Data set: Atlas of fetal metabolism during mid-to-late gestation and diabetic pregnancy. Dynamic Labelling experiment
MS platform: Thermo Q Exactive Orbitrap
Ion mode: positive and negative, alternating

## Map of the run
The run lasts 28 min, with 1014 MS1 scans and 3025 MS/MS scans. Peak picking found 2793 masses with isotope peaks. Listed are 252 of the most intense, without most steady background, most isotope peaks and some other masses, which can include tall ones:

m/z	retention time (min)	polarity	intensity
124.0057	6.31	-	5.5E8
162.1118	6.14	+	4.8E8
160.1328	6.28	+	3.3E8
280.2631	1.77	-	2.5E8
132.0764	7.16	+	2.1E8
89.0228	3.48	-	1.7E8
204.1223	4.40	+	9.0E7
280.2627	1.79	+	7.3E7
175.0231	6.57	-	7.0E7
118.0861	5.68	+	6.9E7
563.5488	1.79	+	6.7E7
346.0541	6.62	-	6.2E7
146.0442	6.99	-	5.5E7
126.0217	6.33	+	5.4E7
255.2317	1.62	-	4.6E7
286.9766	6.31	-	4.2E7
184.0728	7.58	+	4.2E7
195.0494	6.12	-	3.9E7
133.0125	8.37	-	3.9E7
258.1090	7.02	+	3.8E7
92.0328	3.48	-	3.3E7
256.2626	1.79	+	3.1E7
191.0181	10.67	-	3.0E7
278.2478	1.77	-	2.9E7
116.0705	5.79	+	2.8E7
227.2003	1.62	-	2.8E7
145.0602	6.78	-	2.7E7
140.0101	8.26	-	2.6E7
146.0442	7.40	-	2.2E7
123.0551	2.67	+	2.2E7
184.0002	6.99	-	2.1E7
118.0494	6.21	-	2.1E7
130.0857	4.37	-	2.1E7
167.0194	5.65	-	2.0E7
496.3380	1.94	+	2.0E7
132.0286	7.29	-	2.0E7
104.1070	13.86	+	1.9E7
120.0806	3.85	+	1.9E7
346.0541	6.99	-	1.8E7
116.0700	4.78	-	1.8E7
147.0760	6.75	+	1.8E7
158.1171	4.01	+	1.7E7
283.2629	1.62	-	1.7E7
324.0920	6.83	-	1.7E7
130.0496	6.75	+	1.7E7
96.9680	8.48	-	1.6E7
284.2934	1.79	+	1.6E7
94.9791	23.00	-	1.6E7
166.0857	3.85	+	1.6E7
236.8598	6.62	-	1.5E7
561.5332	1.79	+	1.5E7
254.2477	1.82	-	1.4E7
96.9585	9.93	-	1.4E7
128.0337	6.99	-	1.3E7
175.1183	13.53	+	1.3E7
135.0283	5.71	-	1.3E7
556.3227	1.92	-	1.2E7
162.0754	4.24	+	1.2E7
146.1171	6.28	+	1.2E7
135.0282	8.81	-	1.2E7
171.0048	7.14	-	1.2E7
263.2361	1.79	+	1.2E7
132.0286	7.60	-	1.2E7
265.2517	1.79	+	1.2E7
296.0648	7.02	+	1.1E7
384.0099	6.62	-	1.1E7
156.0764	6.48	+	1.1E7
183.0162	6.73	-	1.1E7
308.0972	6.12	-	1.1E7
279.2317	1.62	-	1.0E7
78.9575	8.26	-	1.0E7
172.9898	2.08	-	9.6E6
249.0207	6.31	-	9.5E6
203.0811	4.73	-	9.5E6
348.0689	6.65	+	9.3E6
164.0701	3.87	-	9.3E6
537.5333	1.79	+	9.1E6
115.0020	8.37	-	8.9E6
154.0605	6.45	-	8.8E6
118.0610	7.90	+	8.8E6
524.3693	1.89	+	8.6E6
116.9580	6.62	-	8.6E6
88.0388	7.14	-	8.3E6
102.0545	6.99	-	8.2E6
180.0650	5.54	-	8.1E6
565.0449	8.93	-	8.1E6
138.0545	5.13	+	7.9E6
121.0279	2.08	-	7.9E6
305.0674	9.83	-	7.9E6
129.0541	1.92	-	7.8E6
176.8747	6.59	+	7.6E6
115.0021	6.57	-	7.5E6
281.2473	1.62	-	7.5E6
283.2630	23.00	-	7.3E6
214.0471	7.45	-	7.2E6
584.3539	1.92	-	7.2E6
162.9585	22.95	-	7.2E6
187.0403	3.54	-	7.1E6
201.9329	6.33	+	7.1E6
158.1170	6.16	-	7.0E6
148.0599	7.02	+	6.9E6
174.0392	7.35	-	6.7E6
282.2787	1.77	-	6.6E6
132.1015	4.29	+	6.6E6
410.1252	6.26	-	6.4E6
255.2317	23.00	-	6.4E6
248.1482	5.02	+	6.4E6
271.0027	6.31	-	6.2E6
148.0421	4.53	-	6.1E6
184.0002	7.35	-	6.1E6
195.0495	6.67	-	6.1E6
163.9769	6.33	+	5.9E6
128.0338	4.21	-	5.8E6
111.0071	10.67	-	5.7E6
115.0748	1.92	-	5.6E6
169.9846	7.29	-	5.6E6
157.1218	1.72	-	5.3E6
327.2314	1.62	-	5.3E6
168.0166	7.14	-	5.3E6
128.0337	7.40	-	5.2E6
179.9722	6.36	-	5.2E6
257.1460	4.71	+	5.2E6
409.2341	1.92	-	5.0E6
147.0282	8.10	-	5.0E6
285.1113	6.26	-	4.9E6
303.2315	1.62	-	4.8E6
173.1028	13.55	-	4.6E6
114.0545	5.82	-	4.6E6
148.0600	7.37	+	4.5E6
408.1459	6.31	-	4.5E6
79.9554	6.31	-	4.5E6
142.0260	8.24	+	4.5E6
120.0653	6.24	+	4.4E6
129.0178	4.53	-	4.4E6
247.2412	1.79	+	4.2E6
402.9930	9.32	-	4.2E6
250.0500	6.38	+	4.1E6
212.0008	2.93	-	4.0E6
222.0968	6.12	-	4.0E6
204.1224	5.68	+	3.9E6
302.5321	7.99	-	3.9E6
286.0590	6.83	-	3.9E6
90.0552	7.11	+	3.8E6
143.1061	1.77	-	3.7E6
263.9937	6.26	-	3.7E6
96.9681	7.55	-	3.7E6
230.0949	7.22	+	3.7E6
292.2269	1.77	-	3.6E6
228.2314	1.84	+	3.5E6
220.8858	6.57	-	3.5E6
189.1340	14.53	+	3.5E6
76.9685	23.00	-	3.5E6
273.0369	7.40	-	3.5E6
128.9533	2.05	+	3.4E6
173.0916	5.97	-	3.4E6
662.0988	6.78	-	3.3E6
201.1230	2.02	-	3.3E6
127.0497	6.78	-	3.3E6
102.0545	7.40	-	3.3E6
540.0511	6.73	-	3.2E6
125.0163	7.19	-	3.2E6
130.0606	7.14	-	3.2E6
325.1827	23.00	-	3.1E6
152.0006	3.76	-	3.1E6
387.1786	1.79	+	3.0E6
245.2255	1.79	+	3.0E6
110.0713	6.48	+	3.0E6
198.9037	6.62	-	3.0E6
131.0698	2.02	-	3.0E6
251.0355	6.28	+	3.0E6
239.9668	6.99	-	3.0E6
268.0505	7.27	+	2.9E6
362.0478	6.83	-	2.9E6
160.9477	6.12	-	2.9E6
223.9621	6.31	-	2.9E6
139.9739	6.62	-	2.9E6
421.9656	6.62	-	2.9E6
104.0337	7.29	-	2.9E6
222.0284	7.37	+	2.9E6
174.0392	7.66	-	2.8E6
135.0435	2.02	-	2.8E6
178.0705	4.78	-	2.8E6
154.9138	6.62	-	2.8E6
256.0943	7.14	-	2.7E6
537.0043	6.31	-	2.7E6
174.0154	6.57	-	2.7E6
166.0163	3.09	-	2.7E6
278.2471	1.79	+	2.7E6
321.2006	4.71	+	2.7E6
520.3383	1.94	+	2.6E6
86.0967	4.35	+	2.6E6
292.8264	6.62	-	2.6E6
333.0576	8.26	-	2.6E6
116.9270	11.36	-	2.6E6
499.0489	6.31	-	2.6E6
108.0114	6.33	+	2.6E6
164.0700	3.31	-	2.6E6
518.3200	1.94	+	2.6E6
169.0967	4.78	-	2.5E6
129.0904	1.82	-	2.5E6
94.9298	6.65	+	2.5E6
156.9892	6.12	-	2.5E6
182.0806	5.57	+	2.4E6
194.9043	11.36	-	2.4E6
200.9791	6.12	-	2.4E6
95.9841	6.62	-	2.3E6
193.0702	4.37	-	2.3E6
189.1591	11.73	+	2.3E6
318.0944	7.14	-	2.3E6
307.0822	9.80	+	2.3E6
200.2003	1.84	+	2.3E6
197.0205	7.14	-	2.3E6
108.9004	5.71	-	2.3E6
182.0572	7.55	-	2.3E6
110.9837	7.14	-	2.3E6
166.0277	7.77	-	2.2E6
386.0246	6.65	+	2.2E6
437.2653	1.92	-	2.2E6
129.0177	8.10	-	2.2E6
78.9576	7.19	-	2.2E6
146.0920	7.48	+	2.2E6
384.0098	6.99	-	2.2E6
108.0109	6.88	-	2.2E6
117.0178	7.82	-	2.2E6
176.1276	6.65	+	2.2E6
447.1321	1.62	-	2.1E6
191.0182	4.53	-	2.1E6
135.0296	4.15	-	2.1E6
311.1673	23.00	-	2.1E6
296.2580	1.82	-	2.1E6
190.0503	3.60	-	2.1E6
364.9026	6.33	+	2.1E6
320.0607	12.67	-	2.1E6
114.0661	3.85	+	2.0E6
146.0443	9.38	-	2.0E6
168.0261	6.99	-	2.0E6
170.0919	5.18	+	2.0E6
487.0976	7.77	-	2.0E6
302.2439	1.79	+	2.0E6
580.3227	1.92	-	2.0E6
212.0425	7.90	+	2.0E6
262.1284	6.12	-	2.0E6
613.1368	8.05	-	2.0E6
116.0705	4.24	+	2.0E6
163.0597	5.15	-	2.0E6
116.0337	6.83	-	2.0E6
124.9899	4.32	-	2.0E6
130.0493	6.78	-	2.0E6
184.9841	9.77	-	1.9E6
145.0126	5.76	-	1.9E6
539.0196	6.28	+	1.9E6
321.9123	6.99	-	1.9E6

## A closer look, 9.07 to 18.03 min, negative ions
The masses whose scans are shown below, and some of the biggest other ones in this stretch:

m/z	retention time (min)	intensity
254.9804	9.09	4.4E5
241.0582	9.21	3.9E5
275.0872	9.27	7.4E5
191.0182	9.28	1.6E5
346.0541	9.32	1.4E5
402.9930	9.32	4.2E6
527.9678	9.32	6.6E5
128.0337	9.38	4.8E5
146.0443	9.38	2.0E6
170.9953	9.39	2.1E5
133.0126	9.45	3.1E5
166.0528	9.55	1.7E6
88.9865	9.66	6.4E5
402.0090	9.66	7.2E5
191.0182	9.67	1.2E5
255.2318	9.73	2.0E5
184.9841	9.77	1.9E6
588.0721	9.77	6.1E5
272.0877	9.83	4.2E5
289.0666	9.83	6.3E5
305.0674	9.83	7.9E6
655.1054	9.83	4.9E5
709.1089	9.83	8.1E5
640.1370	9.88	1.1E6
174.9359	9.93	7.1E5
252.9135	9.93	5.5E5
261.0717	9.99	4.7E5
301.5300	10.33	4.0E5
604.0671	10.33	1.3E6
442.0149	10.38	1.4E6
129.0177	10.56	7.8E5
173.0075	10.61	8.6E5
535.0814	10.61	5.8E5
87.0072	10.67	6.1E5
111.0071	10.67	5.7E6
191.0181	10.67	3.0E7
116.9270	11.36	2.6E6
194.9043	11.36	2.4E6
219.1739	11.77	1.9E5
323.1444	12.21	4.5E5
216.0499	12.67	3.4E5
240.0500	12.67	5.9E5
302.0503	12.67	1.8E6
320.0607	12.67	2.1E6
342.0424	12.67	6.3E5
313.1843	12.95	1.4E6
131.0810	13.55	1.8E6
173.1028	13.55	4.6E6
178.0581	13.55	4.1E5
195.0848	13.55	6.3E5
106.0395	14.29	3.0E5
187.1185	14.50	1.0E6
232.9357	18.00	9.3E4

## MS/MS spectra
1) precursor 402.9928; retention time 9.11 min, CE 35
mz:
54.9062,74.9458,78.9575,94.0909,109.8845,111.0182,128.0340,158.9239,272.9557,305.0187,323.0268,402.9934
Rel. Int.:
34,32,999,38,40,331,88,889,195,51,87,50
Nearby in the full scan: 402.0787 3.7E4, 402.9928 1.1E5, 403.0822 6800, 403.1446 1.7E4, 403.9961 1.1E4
Likely Uridine 5'-diphosphate, O=c1ccn(C2OC(COP(=O)(O)OP(=O)(O)O)C(O)C2O)c(=O)[nH]1 (C9H14N2O12P2, [M-H]-). Some main peaks are unassigned, so the spectrum may be mixed.

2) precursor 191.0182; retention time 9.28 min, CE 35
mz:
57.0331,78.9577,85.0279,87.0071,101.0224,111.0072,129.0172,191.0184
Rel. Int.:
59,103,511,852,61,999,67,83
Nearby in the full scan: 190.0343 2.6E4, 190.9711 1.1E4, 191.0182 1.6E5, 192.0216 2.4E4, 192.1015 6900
Tentative composition C6H7O7-. This scan alone may not settle the call. Some main peaks are unassigned, so the spectrum may be mixed.

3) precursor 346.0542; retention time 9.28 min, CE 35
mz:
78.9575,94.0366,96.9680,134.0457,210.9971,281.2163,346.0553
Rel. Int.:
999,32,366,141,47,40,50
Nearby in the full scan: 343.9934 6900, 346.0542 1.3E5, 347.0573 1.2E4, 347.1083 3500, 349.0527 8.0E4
Composition C10H13N5O7P-; not identified further. This scan alone may not settle the call. Some main peaks are unassigned, so the spectrum may be mixed.

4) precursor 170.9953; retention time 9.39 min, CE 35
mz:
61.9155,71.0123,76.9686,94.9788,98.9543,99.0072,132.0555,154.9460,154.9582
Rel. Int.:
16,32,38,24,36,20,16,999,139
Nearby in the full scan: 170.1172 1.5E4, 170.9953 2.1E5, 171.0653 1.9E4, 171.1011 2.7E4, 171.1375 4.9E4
Reads as inorganic or metal-containing ion.

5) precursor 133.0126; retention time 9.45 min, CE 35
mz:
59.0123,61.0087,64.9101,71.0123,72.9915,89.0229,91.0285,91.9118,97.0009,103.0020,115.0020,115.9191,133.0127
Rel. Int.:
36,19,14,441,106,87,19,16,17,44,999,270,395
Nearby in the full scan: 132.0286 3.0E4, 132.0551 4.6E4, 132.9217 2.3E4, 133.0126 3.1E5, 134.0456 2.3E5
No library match. Formula: undetermined. Losses from the precursor: H2O to 115.0020, C2H4O2 to 72.9915.

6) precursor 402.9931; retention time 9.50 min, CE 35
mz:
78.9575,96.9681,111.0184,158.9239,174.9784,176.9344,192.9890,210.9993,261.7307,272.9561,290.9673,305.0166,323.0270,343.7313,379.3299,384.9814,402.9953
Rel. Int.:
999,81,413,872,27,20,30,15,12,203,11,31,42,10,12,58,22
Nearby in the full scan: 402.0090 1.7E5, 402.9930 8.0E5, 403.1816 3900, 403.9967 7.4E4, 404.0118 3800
Likely Uridine 5'-diphosphate, O=c1ccn(C2OC(COP(=O)(O)OP(=O)(O)O)C(O)C2O)c(=O)[nH]1 (C9H14N2O12P2, [M-H]-). Some main peaks are unassigned, so the spectrum may be mixed.

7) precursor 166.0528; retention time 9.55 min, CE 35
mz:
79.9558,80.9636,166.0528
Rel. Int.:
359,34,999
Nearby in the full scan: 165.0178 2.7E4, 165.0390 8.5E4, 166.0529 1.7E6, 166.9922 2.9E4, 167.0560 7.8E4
Tentative composition C7H9N3P-. May be an in-source fragment.

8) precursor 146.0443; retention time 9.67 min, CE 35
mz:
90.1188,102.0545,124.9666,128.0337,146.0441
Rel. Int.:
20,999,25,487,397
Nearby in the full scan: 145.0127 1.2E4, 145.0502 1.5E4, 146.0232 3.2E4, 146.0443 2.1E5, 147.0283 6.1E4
Composition C5H8NO4-; not identified further. This scan alone may not settle the call.

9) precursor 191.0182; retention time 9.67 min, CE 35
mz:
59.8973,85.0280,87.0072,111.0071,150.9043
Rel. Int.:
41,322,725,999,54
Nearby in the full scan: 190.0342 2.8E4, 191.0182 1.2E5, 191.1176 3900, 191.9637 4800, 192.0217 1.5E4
Composition C6H7O7-; not identified further. This scan alone may not settle the call. Some main peaks are unassigned, so the spectrum may be mixed.

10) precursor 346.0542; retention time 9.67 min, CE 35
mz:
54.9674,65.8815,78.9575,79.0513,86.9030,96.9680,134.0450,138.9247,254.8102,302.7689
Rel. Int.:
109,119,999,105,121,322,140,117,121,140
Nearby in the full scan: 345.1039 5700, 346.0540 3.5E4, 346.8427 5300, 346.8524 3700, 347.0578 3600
Tentative composition C10H13N5O7P-. This scan alone may not settle the call. Some main peaks are unassigned, so the spectrum may be mixed.

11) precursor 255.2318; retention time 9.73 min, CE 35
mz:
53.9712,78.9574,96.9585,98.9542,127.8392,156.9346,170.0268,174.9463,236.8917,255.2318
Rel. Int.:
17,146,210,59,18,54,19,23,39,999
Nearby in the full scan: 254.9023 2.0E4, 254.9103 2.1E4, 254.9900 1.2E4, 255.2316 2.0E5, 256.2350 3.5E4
Composition C16H31O2-; not identified further.

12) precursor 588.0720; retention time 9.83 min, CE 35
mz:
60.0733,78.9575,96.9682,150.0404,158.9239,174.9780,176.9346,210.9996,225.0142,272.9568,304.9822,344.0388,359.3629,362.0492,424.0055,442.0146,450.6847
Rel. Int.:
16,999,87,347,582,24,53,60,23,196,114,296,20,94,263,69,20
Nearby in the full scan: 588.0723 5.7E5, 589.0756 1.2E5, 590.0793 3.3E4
Composition C16H24N5O15P2-; not identified further. Some main peaks are unassigned, so the spectrum may be mixed.

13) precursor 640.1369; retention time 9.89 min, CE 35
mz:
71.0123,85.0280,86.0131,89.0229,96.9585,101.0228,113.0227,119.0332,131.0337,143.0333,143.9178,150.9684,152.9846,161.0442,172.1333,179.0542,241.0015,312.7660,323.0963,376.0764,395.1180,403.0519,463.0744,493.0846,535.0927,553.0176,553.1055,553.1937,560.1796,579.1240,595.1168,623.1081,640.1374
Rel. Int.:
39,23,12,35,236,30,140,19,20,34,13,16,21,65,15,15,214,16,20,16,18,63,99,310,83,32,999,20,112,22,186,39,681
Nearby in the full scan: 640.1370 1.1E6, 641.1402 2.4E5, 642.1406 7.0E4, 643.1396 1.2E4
Tentative composition C20H34NO20S-.
Peaks: m/z 241.0015 C6H9O8S-; m/z 535.0927 C20H23O17-; m/z 560.1796 C20H34NO17-; m/z 595.1168 C19H31O19S-; m/z 640.1374 C20H34NO20S- precursor

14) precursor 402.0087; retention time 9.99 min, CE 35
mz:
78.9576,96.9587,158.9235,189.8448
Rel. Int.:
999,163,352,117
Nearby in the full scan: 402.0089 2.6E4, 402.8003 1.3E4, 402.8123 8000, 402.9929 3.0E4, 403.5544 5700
Tentatively Cytidine 5'-diphosphate, N=c1ccn(C2OC(COP(=O)(O)OP(=O)(O)O)C(O)C2O)c(O)n1 (C9H15N3O11P2, [M-H]-).

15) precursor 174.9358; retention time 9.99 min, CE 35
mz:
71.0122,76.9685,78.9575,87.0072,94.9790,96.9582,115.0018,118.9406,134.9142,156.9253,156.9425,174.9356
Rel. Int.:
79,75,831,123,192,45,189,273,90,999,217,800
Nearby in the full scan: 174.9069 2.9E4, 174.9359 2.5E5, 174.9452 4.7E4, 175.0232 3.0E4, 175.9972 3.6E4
Reads as inorganic or metal-containing ion.

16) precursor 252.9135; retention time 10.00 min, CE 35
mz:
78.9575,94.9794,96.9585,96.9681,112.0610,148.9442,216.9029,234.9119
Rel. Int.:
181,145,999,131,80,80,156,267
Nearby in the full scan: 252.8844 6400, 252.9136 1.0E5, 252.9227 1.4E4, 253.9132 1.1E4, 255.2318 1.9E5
Reads as inorganic or metal-containing ion. This scan alone may not settle the call.

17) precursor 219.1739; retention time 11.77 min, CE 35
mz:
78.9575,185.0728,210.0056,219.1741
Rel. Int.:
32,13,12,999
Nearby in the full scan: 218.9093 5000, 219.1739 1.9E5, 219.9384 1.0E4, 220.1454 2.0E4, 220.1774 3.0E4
Tentative composition C15H23O-.

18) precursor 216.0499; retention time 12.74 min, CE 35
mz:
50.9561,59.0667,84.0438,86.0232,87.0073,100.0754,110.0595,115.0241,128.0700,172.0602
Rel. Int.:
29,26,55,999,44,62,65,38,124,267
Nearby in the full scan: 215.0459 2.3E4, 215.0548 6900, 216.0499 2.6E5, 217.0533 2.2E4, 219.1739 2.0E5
C8H10NO6-; most likely C8H11NO6 as [M-H]-. No structure assigned.

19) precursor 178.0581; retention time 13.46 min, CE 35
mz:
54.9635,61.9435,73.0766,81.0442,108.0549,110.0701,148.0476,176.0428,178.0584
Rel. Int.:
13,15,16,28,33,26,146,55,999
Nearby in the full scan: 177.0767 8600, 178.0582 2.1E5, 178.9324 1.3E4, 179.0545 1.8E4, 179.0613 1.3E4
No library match. Formula: undetermined. Losses from the precursor: CH2O to 148.0476.

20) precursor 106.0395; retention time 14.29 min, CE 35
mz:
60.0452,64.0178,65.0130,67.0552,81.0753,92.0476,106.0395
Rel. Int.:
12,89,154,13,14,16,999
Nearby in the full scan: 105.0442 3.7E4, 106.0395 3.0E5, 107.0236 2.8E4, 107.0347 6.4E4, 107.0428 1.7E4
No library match. Formula: undetermined. Low-mass fragments fit 67.0552 C5H7-, 60.0452 C2H6NO-.

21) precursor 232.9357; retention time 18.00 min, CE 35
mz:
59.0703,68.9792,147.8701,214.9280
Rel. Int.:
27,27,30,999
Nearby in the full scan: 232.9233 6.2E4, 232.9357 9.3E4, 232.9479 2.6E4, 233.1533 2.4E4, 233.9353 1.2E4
Reads as inorganic or metal-containing ion. The spectrum may be mixed.

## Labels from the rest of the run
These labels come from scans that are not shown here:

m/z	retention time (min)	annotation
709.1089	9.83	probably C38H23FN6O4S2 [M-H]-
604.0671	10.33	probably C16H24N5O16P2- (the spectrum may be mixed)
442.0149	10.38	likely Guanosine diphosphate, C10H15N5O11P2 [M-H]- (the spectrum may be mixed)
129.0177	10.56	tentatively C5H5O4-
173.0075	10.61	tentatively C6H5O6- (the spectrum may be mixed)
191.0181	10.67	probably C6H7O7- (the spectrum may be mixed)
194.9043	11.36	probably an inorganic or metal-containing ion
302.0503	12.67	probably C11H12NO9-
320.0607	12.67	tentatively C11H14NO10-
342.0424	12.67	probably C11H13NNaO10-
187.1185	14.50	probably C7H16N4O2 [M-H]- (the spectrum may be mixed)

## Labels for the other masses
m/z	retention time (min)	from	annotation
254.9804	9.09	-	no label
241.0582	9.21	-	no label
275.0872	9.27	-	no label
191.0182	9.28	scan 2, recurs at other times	tentatively C6H7O7- (the spectrum may be mixed) (perhaps background, or a peak's tail)
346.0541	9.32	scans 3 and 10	probably C10H13N5O7P- (the spectrum may be mixed)
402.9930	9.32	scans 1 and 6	likely Uridine 5'-diphosphate, C9H14N2O12P2 [M-H]- (the spectrum may be mixed)
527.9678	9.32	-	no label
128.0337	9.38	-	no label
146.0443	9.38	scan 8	probably C5H8NO4-
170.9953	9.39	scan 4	probably an inorganic or metal-containing ion
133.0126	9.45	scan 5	no label
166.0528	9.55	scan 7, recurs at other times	tentatively C7H9N3P- (perhaps background, or a peak's tail)
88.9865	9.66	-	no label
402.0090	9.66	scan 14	tentatively Cytidine 5'-diphosphate, C9H15N3O11P2 [M-H]-
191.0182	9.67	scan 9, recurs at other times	probably C6H7O7- (the spectrum may be mixed) (perhaps background, or a peak's tail)
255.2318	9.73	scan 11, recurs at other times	probably C16H31O2- (perhaps background, or a peak's tail)
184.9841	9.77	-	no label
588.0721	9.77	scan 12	probably C16H24N5O15P2- (the spectrum may be mixed)
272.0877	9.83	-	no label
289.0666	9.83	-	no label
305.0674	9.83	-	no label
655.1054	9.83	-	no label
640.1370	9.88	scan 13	tentatively C20H34NO20S-
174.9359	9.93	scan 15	probably an inorganic or metal-containing ion
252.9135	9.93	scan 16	probably an inorganic or metal-containing ion
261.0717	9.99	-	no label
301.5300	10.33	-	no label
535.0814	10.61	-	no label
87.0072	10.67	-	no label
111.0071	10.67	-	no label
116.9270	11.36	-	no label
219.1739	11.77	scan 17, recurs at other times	tentatively C15H23O- (perhaps background, or a peak's tail)
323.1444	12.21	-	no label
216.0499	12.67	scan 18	probably C8H11NO6 [M-H]-
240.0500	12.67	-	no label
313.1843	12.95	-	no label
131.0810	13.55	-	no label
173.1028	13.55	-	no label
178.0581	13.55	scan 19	no label
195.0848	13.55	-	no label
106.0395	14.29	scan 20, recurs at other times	no label (perhaps background, or a peak's tail)
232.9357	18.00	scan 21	probably an inorganic or metal-containing ion